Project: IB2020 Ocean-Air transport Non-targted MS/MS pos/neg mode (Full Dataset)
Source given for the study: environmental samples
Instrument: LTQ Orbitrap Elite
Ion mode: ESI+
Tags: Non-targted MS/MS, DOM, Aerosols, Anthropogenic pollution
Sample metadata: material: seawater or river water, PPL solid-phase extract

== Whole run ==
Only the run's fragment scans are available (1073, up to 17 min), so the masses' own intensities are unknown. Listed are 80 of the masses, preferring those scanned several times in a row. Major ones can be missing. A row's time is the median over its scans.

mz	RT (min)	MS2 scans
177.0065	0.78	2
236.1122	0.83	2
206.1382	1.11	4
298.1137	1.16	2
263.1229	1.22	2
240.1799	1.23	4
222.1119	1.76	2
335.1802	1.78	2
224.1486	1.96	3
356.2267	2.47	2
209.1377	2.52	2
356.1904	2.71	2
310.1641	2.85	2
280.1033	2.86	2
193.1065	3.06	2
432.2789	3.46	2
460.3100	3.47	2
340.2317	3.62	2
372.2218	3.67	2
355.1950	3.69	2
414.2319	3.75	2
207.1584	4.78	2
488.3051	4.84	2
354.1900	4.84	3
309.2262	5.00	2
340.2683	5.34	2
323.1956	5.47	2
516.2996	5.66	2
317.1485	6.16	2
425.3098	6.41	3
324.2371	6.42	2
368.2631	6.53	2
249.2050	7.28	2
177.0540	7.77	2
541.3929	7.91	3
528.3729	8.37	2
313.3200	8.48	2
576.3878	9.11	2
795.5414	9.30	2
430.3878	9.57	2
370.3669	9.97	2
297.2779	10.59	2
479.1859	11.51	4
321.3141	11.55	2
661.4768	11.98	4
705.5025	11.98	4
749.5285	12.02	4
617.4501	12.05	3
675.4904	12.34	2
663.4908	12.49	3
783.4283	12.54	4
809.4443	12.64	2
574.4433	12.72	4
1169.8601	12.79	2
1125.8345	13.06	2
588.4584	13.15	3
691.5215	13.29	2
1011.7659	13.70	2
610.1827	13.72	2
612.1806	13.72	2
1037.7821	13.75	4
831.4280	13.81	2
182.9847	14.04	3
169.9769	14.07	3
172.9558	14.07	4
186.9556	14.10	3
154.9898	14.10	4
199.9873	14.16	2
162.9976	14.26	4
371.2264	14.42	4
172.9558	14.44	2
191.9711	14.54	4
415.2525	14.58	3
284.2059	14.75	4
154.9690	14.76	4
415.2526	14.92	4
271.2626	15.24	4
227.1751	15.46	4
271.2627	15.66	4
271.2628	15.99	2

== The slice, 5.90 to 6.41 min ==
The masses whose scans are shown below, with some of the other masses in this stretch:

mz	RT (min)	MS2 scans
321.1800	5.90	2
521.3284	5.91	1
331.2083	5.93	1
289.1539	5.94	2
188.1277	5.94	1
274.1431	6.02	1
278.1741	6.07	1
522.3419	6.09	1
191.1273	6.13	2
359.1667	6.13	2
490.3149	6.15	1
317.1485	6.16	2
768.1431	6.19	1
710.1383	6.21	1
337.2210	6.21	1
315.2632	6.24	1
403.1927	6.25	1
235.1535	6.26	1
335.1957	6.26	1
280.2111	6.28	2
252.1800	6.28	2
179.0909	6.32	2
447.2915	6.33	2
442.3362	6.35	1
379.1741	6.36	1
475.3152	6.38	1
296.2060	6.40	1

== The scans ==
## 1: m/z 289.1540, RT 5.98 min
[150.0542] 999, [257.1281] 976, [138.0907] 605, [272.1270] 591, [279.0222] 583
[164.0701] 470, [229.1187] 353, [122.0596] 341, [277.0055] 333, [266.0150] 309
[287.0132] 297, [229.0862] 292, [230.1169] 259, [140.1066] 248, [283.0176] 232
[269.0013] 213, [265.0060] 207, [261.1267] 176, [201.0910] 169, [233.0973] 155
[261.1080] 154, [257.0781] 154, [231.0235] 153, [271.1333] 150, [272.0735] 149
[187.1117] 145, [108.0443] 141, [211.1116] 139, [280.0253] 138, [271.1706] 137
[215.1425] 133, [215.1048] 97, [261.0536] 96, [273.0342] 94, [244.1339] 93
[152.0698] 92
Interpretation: Likely formula C16H20N2O3 ([M+H]+, ion C16H21N2O3+).

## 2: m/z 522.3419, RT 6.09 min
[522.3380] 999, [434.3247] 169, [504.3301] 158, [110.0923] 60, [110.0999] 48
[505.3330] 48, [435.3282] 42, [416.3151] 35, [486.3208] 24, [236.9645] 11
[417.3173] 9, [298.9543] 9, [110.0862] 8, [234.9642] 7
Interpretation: Ion formula probably C29H48NO7+. Confidence 0.70.
Peak assignments: 434.3247 C26H44NO4+ loss of C3H4O3 | 504.3301 C29H46NO6+ loss of H2O | 522.3380 precursor

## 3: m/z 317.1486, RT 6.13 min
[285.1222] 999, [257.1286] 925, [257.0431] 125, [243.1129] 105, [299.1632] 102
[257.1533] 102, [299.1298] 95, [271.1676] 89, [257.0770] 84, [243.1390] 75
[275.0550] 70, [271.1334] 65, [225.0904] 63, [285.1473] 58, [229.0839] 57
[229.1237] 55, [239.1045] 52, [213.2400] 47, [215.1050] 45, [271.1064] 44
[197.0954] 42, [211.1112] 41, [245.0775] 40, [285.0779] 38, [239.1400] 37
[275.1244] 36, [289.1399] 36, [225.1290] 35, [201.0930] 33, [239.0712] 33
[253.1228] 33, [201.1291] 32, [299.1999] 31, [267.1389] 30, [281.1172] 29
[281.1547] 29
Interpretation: Ion formula C17H21N2O4+; adduct and structure open. A better scan would help confirm this.

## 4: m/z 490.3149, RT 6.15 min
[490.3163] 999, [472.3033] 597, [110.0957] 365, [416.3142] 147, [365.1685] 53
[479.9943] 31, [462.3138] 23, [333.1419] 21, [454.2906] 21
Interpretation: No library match. Candidate ion formulas, none certain: C28H44NO6+ 0.95. Top candidate: [M+H]+ of C28H43NO6. Under C28H44NO6+: assigned product ions: 472.3033 C28H42NO5+, 416.3142 C26H42NO3+, 110.0957 C7H12N+. Losses from the precursor: H2O to 472.3033, C2H2O3 to 416.3142.

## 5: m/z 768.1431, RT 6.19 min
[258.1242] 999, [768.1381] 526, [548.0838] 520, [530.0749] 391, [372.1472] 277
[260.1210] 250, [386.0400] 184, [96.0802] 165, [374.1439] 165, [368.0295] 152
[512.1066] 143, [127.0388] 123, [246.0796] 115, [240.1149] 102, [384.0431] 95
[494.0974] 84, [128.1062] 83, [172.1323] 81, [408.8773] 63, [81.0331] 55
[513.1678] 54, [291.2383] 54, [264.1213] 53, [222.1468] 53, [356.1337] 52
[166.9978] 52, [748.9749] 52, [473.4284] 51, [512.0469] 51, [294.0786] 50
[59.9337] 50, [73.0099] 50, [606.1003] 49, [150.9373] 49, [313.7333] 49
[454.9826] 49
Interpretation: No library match. No formula scored well. Low-mass fragments fit 172.1323 C9H18NO2+, 128.1062 C7H14NO+, 96.0802 C6H10N+, 81.0331 C5H5O+.

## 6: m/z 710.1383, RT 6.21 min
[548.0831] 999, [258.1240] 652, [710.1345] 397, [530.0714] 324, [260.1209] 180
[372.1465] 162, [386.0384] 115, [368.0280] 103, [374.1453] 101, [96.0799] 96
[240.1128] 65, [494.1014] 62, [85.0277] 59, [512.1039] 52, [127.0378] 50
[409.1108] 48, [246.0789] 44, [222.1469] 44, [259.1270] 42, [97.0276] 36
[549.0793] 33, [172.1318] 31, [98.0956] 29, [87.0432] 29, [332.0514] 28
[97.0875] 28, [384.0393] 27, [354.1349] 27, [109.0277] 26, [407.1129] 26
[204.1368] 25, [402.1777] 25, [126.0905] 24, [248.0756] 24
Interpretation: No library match. No formula scored well. Losses from the precursor: C6H10O5 to 548.0831. Low-mass fragments fit 96.0799 C6H10N+, 85.0277 C4H5O2+.

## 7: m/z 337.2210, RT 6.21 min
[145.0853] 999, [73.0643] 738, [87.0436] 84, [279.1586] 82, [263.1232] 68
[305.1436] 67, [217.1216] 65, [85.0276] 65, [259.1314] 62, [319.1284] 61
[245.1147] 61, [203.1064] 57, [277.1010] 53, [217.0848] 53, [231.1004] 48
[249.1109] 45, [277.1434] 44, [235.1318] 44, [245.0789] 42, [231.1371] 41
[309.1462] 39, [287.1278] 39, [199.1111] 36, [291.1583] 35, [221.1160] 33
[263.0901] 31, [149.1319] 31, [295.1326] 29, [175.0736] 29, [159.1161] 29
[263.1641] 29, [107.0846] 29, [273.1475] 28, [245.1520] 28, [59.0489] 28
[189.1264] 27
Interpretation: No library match. Candidate ion formulas, none certain: C16H33O7+ 0.63. Top candidate: [M+H]+ of C16H32O7. Under C16H33O7+: peaks explained: 235.1318 C14H19O3+, 145.0853 C7H13O3+, 87.0436 C4H7O2+, 85.0276 C4H5O2+, 73.0643 C4H9O+.

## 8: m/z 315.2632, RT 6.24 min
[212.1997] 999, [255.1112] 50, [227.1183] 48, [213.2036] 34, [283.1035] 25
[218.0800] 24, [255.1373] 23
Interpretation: [M+H]+ of C17H34N2O3, probably 2-[3-(decanoylamino)propyl-dimethylazaniumyl]acetate, CCCCCCCCCC(=O)NCCC[N+](C)(C)CC(=O)[O-]. Confidence 0.72.
Peak assignments: 212.1997 C13H26NO+ from *CCCNC(=O)CCCCCCCCC
Ranked candidates for C17H34N2O3 [M+H]+: 2-[3-(decanoylamino)propyl-dimethylazaniumyl]acetate, CCCCCCCCCC(=O)NCCC[N+](C)(C)CC(=O)[O-]: 72% | other: 28%

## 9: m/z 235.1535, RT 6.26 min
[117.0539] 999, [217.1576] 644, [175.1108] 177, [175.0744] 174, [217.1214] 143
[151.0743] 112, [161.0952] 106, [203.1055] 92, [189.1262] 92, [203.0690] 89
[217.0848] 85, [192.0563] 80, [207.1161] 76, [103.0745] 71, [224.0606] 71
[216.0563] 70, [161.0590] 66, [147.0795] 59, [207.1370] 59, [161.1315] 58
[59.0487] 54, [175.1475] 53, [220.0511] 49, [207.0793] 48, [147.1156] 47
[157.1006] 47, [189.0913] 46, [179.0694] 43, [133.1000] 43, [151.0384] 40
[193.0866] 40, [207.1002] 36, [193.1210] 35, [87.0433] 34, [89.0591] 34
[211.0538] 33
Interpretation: Likely formula C11H22O5 ([M+H]+, ion C11H23O5+).

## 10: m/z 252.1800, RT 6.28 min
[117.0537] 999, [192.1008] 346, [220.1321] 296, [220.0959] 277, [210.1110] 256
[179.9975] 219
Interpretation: Ion formula probably C11H26NO5+.

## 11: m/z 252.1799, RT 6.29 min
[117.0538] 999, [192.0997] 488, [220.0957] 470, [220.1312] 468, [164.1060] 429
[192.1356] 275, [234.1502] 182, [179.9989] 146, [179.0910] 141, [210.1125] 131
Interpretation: Ion formula probably C11H26NO5+.

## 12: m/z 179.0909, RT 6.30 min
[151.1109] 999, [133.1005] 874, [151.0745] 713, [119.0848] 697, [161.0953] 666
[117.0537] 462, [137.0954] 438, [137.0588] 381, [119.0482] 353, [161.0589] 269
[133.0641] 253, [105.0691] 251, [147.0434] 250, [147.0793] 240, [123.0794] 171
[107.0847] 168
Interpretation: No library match. No formula scored well. Low-mass fragments fit 117.0537 C5H9O3+.

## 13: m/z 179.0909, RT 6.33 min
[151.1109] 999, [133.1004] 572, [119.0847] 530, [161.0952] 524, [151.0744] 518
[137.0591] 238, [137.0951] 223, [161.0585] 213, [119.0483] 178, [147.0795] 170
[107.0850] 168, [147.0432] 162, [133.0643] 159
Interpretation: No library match. No formula scored well.

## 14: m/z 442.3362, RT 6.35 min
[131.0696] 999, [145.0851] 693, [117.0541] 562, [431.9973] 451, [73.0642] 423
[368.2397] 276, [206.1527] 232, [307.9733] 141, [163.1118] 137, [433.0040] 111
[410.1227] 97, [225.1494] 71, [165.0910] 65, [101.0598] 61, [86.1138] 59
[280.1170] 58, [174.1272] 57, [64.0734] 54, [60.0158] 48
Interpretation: Ion formula probably C21H48NO8+. A better scan would help confirm this. Confidence 0.80.
Peak assignments: 73.0642 C4H9O+ | 101.0598 C5H9O2+ | 117.0541 C5H9O3+ | 131.0696 C6H11O3+ | 145.0851 C7H13O3+ | 174.1272 C12H16N+ | 206.1527 C13H20NO+

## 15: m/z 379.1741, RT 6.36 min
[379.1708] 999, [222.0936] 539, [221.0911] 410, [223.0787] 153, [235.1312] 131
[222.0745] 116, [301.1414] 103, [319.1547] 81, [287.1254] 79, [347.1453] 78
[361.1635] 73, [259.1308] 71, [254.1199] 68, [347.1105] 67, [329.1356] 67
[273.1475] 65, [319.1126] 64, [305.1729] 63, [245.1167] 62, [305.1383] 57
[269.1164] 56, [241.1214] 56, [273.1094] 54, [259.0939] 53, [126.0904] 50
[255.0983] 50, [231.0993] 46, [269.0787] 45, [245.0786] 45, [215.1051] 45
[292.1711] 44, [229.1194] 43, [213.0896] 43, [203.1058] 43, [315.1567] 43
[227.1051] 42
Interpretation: Ion formula C20H27O7+; adduct and structure open.

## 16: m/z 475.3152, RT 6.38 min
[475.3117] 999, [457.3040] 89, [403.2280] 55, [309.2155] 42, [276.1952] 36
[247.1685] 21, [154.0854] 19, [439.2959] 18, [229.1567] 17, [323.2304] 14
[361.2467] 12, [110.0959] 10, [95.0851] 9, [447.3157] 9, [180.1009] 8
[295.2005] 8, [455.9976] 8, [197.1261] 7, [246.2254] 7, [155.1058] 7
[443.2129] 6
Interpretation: Ion formula probably C27H43N2O5+. Confidence 0.84.
Peak assignments: 95.0851 C7H11+ | 110.0959 C7H12N+ | 154.0854 C8H12NO2+ | 155.1058 C9H15O2+ | 180.1009 C10H14NO2+ | 229.1567 C16H21O+ | 247.1685 C16H23O2+ | 295.2005 C16H27N2O3+ | 309.2155 C17H29N2O3+ | 323.2304 C18H31N2O3+ | 361.2467 C21H33N2O3+ | 457.3040 C27H41N2O4+ loss of H2O | 475.3117 precursor

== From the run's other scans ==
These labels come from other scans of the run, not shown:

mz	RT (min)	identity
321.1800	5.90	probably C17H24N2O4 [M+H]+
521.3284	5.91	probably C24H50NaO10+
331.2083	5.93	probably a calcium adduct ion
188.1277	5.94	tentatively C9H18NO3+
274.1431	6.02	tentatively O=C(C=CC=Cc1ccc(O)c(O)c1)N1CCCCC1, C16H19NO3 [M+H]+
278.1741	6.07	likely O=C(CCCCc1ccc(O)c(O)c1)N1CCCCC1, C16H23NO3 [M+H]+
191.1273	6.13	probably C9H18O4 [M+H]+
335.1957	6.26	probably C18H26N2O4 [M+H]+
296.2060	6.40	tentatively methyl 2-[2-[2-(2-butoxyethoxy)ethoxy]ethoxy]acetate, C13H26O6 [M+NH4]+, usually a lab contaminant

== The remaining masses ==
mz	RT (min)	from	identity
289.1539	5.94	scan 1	probably C16H20N2O3 [M+H]+
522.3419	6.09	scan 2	tentatively C29H48NO7+
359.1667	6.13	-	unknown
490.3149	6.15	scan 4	unknown
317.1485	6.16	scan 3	probably C17H21N2O4+
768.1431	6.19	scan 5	unknown
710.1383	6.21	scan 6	unknown
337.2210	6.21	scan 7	unknown
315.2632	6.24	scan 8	likely 2-[3-(decanoylamino)propyl-dimethylazaniumyl]acetate, C17H34N2O3 [M+H]+, usually a lab contaminant
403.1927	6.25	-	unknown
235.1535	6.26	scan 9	probably C11H22O5 [M+H]+
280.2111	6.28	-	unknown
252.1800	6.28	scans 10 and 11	tentatively C11H26NO5+
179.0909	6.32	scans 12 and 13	unknown
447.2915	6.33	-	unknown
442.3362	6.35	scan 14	tentatively C21H48NO8+
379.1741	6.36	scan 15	probably C20H27O7+
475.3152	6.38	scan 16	tentatively C27H43N2O5+